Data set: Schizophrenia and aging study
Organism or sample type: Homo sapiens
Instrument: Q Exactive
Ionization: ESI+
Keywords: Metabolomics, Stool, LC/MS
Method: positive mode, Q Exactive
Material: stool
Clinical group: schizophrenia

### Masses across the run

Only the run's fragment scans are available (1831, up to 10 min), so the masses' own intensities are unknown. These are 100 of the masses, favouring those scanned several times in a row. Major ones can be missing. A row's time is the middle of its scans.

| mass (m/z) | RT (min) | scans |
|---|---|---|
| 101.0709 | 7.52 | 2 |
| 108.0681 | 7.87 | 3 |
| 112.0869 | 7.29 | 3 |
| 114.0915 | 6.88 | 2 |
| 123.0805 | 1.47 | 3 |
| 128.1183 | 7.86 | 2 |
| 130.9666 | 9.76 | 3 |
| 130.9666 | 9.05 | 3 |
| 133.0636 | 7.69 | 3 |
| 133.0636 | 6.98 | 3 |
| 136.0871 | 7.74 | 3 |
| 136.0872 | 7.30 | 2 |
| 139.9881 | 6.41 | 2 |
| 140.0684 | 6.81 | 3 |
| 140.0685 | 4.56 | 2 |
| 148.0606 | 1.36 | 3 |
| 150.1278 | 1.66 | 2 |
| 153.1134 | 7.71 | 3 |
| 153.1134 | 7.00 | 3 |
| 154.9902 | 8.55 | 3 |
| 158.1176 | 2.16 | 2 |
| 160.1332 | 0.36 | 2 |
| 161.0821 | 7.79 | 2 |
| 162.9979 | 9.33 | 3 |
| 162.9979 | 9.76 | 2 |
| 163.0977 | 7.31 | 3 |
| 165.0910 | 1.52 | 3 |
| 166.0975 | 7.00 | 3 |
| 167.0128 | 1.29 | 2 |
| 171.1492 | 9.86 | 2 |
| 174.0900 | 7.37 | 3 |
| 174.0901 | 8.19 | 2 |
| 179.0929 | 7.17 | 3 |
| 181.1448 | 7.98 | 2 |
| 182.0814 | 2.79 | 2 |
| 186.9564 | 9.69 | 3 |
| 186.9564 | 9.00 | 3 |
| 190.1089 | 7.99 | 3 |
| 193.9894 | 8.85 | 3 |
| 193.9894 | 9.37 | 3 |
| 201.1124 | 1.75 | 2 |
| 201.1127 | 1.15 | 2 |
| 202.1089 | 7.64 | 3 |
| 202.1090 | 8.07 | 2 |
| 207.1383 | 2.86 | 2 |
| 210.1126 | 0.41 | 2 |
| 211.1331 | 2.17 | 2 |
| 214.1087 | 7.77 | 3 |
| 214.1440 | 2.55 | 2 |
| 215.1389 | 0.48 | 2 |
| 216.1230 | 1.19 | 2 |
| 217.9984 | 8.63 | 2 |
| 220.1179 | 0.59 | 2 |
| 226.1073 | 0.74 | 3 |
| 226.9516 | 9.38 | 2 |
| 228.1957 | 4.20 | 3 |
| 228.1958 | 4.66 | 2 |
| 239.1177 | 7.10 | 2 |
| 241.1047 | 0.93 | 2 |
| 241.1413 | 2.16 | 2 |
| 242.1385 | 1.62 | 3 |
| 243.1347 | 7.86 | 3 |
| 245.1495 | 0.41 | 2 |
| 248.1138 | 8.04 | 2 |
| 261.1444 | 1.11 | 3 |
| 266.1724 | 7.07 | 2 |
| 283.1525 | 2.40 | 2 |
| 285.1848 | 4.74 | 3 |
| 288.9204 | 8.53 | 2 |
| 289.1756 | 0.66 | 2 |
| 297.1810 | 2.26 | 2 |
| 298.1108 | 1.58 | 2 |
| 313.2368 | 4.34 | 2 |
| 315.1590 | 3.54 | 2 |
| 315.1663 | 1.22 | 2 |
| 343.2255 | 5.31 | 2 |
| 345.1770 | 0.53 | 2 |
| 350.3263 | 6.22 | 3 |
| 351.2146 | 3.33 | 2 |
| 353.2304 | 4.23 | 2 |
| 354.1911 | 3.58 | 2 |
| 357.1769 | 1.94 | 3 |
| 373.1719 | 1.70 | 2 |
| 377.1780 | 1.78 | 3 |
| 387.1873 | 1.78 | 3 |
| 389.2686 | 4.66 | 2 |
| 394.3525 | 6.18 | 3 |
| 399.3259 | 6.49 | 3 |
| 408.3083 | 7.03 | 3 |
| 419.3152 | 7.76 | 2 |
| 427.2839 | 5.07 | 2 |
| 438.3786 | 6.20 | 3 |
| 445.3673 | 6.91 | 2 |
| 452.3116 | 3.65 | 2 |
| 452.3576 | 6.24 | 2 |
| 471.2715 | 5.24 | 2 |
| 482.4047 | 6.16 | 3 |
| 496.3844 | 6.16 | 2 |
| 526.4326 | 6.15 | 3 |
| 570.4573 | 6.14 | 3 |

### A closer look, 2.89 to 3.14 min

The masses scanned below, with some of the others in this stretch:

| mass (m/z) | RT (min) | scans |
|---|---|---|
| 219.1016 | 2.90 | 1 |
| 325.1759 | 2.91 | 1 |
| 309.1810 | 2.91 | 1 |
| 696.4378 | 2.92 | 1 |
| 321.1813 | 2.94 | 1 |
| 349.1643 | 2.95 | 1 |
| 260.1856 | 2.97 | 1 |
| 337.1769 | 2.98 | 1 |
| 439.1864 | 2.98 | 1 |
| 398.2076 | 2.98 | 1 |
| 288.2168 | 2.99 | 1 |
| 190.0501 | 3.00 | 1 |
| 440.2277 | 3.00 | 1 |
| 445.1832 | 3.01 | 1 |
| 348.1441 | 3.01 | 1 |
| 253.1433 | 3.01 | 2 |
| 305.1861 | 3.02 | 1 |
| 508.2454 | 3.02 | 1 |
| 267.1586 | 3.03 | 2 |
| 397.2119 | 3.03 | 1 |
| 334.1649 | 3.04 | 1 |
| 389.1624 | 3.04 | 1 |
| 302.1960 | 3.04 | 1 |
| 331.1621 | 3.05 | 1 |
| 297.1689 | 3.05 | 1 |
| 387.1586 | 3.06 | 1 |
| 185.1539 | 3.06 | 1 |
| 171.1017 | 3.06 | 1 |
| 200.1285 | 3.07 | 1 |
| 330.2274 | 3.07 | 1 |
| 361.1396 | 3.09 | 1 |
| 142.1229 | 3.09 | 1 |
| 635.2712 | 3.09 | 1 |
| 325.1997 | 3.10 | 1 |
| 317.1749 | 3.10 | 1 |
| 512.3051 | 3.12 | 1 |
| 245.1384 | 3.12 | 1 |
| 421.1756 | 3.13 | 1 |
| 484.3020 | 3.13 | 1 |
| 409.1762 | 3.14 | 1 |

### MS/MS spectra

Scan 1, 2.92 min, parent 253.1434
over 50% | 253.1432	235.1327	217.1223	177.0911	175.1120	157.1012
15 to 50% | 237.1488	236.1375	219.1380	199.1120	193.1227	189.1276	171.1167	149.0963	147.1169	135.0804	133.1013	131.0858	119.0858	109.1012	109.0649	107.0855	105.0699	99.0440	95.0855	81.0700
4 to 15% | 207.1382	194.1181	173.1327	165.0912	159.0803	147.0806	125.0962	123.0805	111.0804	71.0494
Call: Ion formula C14H21O4+; adduct and structure open.
Assigned peaks:
71.0494 = C4H7O+
81.0700 = C6H9+
95.0855 = C7H11+
99.0440 = C5H7O2+
105.0699 = C8H9+
107.0855 = C8H11+
109.0649 = C7H9O+
109.1012 = C8H13+
111.0804 = C7H11O+
119.0858 = C9H11+
123.0805 = C8H11O+
125.0962 = C8H13O+
131.0858 = C10H11+
133.1013 = C10H13+
135.0804 = C9H11O+
147.0806 = C10H11O+
147.1169 = C11H15+
149.0963 = C10H13O+
157.1012 = C12H13+
159.0803 = C11H11O+
165.0912 = C10H13O2+
171.1167 = C13H15+
173.1327 = C13H17+
175.1120 = C12H15O+
177.0911 = C11H13O2+
189.1276 = C13H17O+
193.1227 = C12H17O2+
199.1120 = C14H15O+
207.1382 = C13H19O2+
217.1223 = C14H17O2+
235.1327 = C14H19O3+
253.1432 = precursor

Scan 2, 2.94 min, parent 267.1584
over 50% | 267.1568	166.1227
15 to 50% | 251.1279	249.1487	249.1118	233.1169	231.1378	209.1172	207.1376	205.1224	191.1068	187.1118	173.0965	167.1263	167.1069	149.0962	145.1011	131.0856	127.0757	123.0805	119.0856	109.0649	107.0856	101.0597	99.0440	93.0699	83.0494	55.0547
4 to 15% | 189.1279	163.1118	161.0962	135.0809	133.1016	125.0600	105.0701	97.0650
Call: Precursor loses H2O to 249.1487, 2 H2O to 231.1378, C2H4O2 to 207.1376. Fragments with one fitting formula: 167.1069 C10H15O2+, 163.1118 C11H15O+, 149.0962 C10H13O+, 145.1011 C11H13+, 135.0809 C9H11O+, 133.1016 C10H13+, 131.0856 C10H11+, 127.0757 C7H11O2+, 125.0600 C7H9O2+, 123.0805 C8H11O+, 119.0856 C9H11+, 109.0649 C7H9O+, 107.0856 C8H11+, 105.0701 C8H9+, 101.0597 C5H9O2+, 99.0440 C5H7O2+, 97.0650 C6H9O+, 93.0699 C7H9+, 83.0494 C5H7O+, 55.0547 C4H7+. Formula: undetermined. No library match.

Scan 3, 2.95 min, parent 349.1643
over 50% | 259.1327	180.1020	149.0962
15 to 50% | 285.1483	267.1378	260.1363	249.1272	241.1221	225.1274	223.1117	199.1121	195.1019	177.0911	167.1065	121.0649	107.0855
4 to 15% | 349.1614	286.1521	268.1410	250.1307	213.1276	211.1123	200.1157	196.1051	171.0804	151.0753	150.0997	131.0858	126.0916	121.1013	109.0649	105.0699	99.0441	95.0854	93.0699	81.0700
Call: C19H25O6+; most likely C19H24O6 as [M+H]+. No structure assigned.
Assigned peaks:
81.0700 = C6H9+
93.0699 = C7H9+
95.0854 = C7H11+
99.0441 = C5H7O2+
105.0699 = C8H9+
107.0855 = C8H11+
109.0649 = C7H9O+
121.0649 = C8H9O+
121.1013 = C9H13+
131.0858 = C10H11+
149.0962 = C10H13O+
151.0753 = C9H11O2+
167.1065 = C10H15O2+
171.0804 = C12H11O+
177.0911 = C11H13O2+
195.1019 = C11H15O3+
199.1121 = C14H15O+
211.1123 = C15H15O+
213.1276 = C15H17O+
223.1117 = C16H15O+
225.1274 = C16H17O+
241.1221 = C16H17O2+
249.1272 = C18H17O+
259.1327 = C16H19O3+
267.1378 = C18H19O2+
285.1483 = C18H21O3+
349.1614 = precursor

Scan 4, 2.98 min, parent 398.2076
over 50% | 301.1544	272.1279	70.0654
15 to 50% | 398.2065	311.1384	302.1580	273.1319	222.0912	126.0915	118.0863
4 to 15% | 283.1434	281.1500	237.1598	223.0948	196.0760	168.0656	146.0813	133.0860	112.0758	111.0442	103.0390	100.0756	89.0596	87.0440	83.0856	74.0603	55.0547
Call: Candidate ion formulas, none certain: C22H28N3O4+, score 0.63. If right, neutral C22H27N3O4, [M+H]+. If C22H28N3O4+: assigned product ions: 311.1384 C18H19N2O3+, 301.1544 C17H21N2O3+, 283.1434 C17H19N2O2+, 281.1500 C14H21N2O4+, 272.1279 C16H18NO3+, 237.1598 C13H21N2O2+, 222.0912 C15H12NO+, 196.0760 C13H10NO+, 168.0656 C8H10NO3+, 146.0813 C6H12NO3+, 126.0915 C7H12NO+, 118.0863 C5H12NO2+, 112.0758 C6H10NO+, 111.0442 C6H7O2+, 103.0390 C4H7O3+, 100.0756 C5H10NO+, 87.0440 C4H7O2+, 83.0856 C6H11+, 74.0603 C3H8NO+, 70.0654 C4H8N+, 55.0547 C4H7+. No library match.

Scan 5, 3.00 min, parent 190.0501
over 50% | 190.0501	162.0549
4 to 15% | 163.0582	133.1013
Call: [M+H]+ of C10H7NO3; best candidate, uncertain: Kynurenic acid, O=C(O)c1cc(=O)c2ccccc2[nH]1. Likely class: Quinolines and derivatives.
Chance of each structure for C10H7NO3 [M+H]+:
Kynurenic acid, O=C(O)c1cc(=O)c2ccccc2[nH]1, p=0.51
8-hydroxy-2-quinolinecarboxylic acid, O=C(O)c1ccc2cccc(O)c2n1, p=0.07
something else, p=0.42
Assigned peaks:
162.0549 = C9H8NO2+
190.0501 = precursor

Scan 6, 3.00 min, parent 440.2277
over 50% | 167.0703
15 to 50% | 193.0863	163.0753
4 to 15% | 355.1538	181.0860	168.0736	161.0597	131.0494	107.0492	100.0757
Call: [M+NH4]+ of C22H30O8; best candidate, uncertain: 5,5'-Dimethoxysecoisolariciresinol, COc1cc(CC(CO)C(CO)Cc2cc(OC)c(O)c(OC)c2)cc(OC)c1O. Likely class: Dibenzylbutane lignans.
Chance of each structure for C22H30O8 [M+NH4]+:
5,5'-Dimethoxysecoisolariciresinol, COc1cc(CC(CO)C(CO)Cc2cc(OC)c(O)c(OC)c2)cc(OC)c1O, p=0.54
something else, p=0.46
Assigned peaks:
107.0492 = C7H7O+
131.0494 = C9H7O+
161.0597 = C10H9O2+
163.0753 = C10H11O2+
167.0703 = C9H11O3+
181.0860 = C10H13O3+
193.0863 = C11H13O3+
355.1538 = C21H23O5+

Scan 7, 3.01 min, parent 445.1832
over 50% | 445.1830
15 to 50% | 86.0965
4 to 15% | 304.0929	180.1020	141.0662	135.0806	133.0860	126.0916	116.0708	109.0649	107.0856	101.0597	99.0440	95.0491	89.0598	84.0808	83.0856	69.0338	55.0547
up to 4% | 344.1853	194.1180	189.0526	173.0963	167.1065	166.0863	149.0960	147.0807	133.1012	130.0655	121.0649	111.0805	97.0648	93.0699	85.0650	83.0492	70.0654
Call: Comes out with scan 6, and together they fit one molecule, C22H30O8, as [M+NH4]+ there and [M+Na]+ here. Without that clue: Fragments with one fitting formula: 166.0863 C9H12NO2+, 149.0960 C10H13O+, 141.0662 C6H9N2O2+, 135.0806 C9H11O+, 133.1012 C10H13+, 133.0860 C6H13O3+, 130.0655 C9H8N+, 126.0916 C7H12NO+, 121.0649 C8H9O+, 116.0708 C5H10NO2+, 111.0805 C7H11O+, 109.0649 C7H9O+, 107.0856 C8H11+, 101.0597 C5H9O2+, 99.0440 C5H7O2+, 97.0648 C6H9O+, 95.0491 C6H7O+, 93.0699 C7H9+, 89.0598 C4H9O2+, 86.0965 C5H12N+, 85.0650 C5H9O+, 84.0808 C5H10N+, 83.0856 C6H11+, 83.0492 C5H7O+, 70.0654 C4H8N+, 69.0338 C4H5O+, 55.0547 C4H7+. Candidate ion formulas, none certain: C20H25N6O6+, score 0.28. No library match.

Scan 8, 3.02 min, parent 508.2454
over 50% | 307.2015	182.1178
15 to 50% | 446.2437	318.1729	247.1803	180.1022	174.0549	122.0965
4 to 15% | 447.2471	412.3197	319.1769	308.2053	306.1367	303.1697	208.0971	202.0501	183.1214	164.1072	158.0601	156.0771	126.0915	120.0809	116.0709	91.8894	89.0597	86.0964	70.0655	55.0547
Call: Fragments with one fitting formula: 164.1072 C10H14NO+, 126.0915 C7H12NO+, 122.0965 C8H12N+, 89.0597 C4H9O2+, 86.0964 C5H12N+, 70.0655 C4H8N+. Candidate ion formulas, none certain: C23H39N3NaO6S+, score 0.12. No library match.

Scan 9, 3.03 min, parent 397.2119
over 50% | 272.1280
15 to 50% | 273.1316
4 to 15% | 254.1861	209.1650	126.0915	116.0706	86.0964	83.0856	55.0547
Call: Best ion formula, uncertain: C23H29N2O4+.
Assigned peaks:
55.0547 = C4H7+
83.0856 = C6H11+
86.0964 = C5H12N+
116.0706 = C5H10NO2+
126.0915 = C7H12NO+
209.1650 = C12H21N2O+
272.1280 = C16H18NO3+

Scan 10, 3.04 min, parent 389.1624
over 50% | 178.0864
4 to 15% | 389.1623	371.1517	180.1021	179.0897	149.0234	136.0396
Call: C21H26ClN2O3+; most likely C21H25ClN2O3 as [M+H]+. No structure assigned.
Assigned peaks:
136.0396 = C7H6NO2+
149.0234 = C8H5O3+
178.0864 = C10H12NO2+
180.1021 = C10H14NO2+
371.1517 = C21H24ClN2O2+
389.1623 = precursor

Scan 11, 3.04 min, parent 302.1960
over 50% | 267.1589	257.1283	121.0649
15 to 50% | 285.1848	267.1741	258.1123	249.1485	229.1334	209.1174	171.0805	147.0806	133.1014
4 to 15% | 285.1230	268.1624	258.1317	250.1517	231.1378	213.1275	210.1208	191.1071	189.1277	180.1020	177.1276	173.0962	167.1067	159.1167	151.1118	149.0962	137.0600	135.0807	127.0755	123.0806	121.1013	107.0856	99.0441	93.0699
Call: C15H28NO5+; most likely C15H24O5 as [M+NH4]+. No structure assigned.
Assigned peaks:
93.0699 = C7H9+
99.0441 = C5H7O2+
107.0856 = C8H11+
121.0649 = C8H9O+
121.1013 = C9H13+
123.0806 = C8H11O+
127.0755 = C7H11O2+
133.1014 = C10H13+
135.0807 = C9H11O+
137.0600 = C8H9O2+
147.0806 = C10H11O+
149.0962 = C10H13O+
151.1118 = C10H15O+
159.1167 = C12H15+
167.1067 = C10H15O2+
171.0805 = C12H11O+
173.0962 = C12H13O+
177.1276 = C12H17O+
189.1277 = C13H17O+
191.1071 = C12H15O2+
209.1174 = C12H17O3+
213.1275 = C15H17O+
231.1378 = C15H19O2+
249.1485 = C15H21O3+
267.1589 = C15H23O4+

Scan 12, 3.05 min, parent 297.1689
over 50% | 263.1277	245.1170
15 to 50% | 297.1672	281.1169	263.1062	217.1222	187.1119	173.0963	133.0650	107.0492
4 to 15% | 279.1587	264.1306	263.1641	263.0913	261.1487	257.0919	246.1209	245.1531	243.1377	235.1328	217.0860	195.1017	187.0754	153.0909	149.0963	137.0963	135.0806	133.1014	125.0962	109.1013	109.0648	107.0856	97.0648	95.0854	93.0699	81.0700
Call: Precursor loses 2 H2O to 261.1487, 3 H2O to 243.1377. Fragments with one fitting formula: 149.0963 C10H13O+, 137.0963 C9H13O+, 135.0806 C9H11O+, 133.1014 C10H13+, 125.0962 C8H13O+, 109.1013 C8H13+, 109.0648 C7H9O+, 107.0856 C8H11+, 107.0492 C7H7O+, 97.0648 C6H9O+, 95.0854 C7H11+, 93.0699 C7H9+, 81.0700 C6H9+. Formula: undetermined. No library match.

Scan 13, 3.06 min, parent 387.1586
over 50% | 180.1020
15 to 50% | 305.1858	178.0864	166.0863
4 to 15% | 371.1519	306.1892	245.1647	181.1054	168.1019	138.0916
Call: Fragments with one fitting formula: 168.1019 C9H14NO2+, 166.0863 C9H12NO2+, 138.0916 C8H12NO+. Candidate ion formulas, none certain: C17H27N2O6S+, score 0.16. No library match.

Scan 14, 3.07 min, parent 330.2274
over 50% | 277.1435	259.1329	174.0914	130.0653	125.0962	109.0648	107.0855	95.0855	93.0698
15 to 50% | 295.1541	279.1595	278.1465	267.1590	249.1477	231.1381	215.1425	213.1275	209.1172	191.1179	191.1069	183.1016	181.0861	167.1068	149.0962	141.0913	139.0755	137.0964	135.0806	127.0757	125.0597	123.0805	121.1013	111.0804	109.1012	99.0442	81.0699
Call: Best ion formula, uncertain: C17H32NO5+.
Assigned peaks:
81.0699 = C6H9+
93.0698 = C7H9+
95.0855 = C7H11+
99.0442 = C5H7O2+
107.0855 = C8H11+
109.0648 = C7H9O+
109.1012 = C8H13+
111.0804 = C7H11O+
121.1013 = C9H13+
123.0805 = C8H11O+
125.0597 = C7H9O2+
125.0962 = C8H13O+
127.0757 = C7H11O2+
130.0653 = C9H8N+
135.0806 = C9H11O+
137.0964 = C9H13O+
139.0755 = C8H11O2+
141.0913 = C8H13O2+
149.0962 = C10H13O+
167.1068 = C10H15O2+
174.0914 = C11H12NO+
181.0861 = C10H13O3+
183.1016 = C10H15O3+
213.1275 = C15H17O+
215.1425 = C15H19O+
231.1381 = C15H19O2+
249.1477 = C15H21O3+
267.1590 = C15H23O4+

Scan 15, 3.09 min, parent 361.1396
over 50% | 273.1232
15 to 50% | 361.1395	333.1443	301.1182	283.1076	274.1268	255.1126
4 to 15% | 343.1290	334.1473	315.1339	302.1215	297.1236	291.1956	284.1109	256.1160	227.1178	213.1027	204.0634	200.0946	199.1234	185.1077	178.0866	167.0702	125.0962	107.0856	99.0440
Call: C18H21N2O6+; most likely C18H20N2O6 as [M+H]+. No structure assigned.
Chance of each structure for C18H20N2O6 [M+H]+:
CC1=C(CCC(=O)O)C(=Cc2[nH]c(C=O)c(C)c2CCC(=O)O)NC1=O (in silico), p=0.09
Cc1c(-c2[nH]c(C=O)c(CCC(=O)O)c2C)[nH]c(C=O)c1CCC(=O)O (in silico), p=0.03
Cc1c(C=O)[nH]c(-c2[nH]c(C=O)c(C)c2CCC(=O)O)c1CCC(=O)O (in silico), p=0.03
something else, p=0.85
Assigned peaks:
99.0440 = C5H7O2+
107.0856 = C8H11+
125.0962 = C8H13O+
167.0702 = C9H11O3+
178.0866 = C10H12NO2+
185.1077 = C12H13N2+
199.1234 = C13H15N2+
213.1027 = C13H13N2O+
227.1178 = C14H15N2O+
255.1126 = C15H15N2O2+
273.1232 = C15H17N2O3+
283.1076 = C16H15N2O3+
297.1236 = C17H17N2O3+
301.1182 = C16H17N2O4+
315.1339 = C17H19N2O4+
333.1443 = C17H21N2O5+
343.1290 = C18H19N2O5+
361.1395 = precursor

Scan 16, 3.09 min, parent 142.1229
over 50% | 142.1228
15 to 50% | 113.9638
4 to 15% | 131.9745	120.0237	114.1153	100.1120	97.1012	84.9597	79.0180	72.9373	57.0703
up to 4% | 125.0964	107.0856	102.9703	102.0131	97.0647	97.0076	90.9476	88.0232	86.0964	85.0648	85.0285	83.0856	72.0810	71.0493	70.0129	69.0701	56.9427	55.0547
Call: Best ion formula, uncertain: C8H16NO+. This spectrum alone may not be enough to confirm it.

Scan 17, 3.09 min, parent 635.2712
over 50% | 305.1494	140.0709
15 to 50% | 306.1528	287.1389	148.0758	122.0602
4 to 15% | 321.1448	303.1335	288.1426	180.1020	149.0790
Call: Fragments with one fitting formula: 140.0709 C7H10NO2+, 122.0602 C7H8NO+. Formula: undetermined. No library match.

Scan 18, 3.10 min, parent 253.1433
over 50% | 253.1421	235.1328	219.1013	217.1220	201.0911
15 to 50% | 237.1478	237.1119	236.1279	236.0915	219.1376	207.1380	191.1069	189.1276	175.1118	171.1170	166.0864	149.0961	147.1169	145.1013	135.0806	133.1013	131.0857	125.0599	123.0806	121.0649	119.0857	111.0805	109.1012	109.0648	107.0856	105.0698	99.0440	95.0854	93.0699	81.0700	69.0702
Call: Ion formula C14H21O4+; adduct and structure open.
Assigned peaks:
69.0702 = C5H9+
81.0700 = C6H9+
93.0699 = C7H9+
95.0854 = C7H11+
99.0440 = C5H7O2+
105.0698 = C8H9+
107.0856 = C8H11+
109.0648 = C7H9O+
109.1012 = C8H13+
111.0805 = C7H11O+
119.0857 = C9H11+
121.0649 = C8H9O+
123.0806 = C8H11O+
125.0599 = C7H9O2+
131.0857 = C10H11+
133.1013 = C10H13+
135.0806 = C9H11O+
145.1013 = C11H13+
147.1169 = C11H15+
149.0961 = C10H13O+
171.1170 = C13H15+
175.1118 = C12H15O+
189.1276 = C13H17O+
191.1069 = C12H15O2+
201.0911 = C13H13O2+
207.1380 = C13H19O2+
217.1220 = C14H17O2+
219.1013 = C13H15O3+
235.1328 = C14H19O3+
237.1119 = C13H17O4+
253.1421 = precursor

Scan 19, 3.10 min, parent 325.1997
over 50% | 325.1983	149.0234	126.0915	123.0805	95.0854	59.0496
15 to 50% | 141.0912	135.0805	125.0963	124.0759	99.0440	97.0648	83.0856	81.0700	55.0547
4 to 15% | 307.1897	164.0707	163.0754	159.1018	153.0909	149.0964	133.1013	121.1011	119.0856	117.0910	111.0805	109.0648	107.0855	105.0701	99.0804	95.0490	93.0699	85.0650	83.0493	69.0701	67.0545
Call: Precursor loses H2O to 307.1897. Fragments with one fitting formula: 159.1018 C8H15O3+, 149.0964 C10H13O+, 141.0912 C8H13O2+, 135.0805 C9H11O+, 133.1013 C10H13+, 126.0915 C7H12NO+, 125.0963 C8H13O+, 124.0759 C7H10NO+, 123.0805 C8H11O+, 121.1011 C9H13+, 119.0856 C9H11+, 117.0910 C6H13O2+, 111.0805 C7H11O+, 109.0648 C7H9O+, 107.0855 C8H11+, 105.0701 C8H9+, 99.0804 C6H11O+, 99.0440 C5H7O2+, 97.0648 C6H9O+, 95.0854 C7H11+, 95.0490 C6H7O+, 93.0699 C7H9+, 85.0650 C5H9O+, 83.0856 C6H11+, 83.0493 C5H7O+, 81.0700 C6H9+, 69.0701 C5H9+, 67.0545 C5H7+, 59.0496 C3H7O+, 55.0547 C4H7+. Formula: undetermined. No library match.

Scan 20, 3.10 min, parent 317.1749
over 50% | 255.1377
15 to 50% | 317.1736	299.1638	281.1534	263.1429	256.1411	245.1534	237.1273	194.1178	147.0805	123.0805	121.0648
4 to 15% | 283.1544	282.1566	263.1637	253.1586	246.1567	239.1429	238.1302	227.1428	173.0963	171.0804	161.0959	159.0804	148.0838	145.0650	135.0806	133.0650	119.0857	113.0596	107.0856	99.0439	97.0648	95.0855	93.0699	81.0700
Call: C19H25O4+; most likely C19H24O4 as [M+H]+. No structure assigned.
Assigned peaks:
81.0700 = C6H9+
93.0699 = C7H9+
95.0855 = C7H11+
97.0648 = C6H9O+
99.0439 = C5H7O2+
107.0856 = C8H11+
113.0596 = C6H9O2+
119.0857 = C9H11+
121.0648 = C8H9O+
123.0805 = C8H11O+
133.0650 = C9H9O+
135.0806 = C9H11O+
145.0650 = C10H9O+
147.0805 = C10H11O+
159.0804 = C11H11O+
161.0959 = C11H13O+
171.0804 = C12H11O+
173.0963 = C12H13O+
227.1428 = C16H19O+
237.1273 = C17H17O+
239.1429 = C17H19O+
245.1534 = C16H21O2+
253.1586 = C18H21O+
255.1377 = C17H19O2+
263.1429 = C19H19O+
263.1637 = C16H23O3+
281.1534 = C19H21O2+
299.1638 = C19H23O3+
317.1736 = precursor

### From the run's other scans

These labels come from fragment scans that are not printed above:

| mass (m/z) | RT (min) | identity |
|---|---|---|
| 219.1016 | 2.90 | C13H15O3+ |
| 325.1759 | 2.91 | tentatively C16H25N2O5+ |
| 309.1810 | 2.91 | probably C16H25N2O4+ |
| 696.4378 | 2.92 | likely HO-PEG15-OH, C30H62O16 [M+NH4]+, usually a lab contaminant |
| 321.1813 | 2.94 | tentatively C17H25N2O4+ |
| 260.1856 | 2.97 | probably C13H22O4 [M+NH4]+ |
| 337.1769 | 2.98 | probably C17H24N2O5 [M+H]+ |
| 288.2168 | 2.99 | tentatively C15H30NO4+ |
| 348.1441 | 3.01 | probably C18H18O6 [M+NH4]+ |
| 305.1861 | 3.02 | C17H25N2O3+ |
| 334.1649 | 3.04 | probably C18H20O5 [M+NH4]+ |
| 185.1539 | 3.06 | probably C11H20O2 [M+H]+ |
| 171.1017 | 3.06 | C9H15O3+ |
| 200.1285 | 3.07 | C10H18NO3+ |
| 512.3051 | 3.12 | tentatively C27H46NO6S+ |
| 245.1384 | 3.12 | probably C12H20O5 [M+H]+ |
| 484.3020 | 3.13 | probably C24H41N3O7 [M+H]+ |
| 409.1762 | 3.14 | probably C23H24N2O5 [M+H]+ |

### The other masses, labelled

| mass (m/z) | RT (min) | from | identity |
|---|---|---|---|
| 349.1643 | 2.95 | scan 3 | probably C19H24O6 [M+H]+ |
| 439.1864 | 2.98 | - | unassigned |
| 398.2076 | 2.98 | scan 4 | unassigned |
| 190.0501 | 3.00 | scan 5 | tentatively Kynurenic acid, C10H7NO3 [M+H]+ |
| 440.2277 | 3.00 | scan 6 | tentatively 5,5'-Dimethoxysecoisolariciresinol, C22H30O8 [M+NH4]+ |
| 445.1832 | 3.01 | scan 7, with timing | probably [M+Na]+ of the molecule that gives 440.2277 (tentatively 5,5'-Dimethoxysecoisolariciresinol) |
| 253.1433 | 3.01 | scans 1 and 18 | C14H21O4+ |
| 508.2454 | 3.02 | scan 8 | unassigned |
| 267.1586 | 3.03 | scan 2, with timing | probably [M+H-H2O]+ of the molecule that gives 302.1960 (C15H24O5) |
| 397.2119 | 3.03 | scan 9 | tentatively C23H29N2O4+ |
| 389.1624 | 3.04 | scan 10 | probably C21H25ClN2O3 [M+H]+ |
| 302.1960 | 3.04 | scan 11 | probably C15H24O5 [M+NH4]+ |
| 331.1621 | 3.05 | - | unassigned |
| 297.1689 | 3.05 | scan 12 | unassigned |
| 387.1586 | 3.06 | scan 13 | unassigned |
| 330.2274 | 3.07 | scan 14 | tentatively C17H32NO5+ |
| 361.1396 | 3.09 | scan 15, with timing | probably C18H20N2O6 [M+H]+, though it may just be [M+2Na-H]+ of the molecule that gives 317.1749 (C19H24O4) |
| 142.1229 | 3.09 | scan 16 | tentatively C8H16NO+ |
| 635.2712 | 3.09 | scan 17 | unassigned |
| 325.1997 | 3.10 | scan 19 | unassigned |
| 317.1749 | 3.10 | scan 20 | probably C19H24O4 [M+H]+ |
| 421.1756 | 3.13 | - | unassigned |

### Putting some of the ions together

- At 3.00 min, 2 masses probably come from one molecule, tentatively 5,5'-Dimethoxysecoisolariciresinol (C22H30O8): 440.2277 [M+NH4]+ and 445.1832 [M+Na]+.
- At 3.04 min, 2 masses probably come from one molecule, C15H24O5: 302.1960 [M+NH4]+ and 267.1586 [M+H-H2O]+.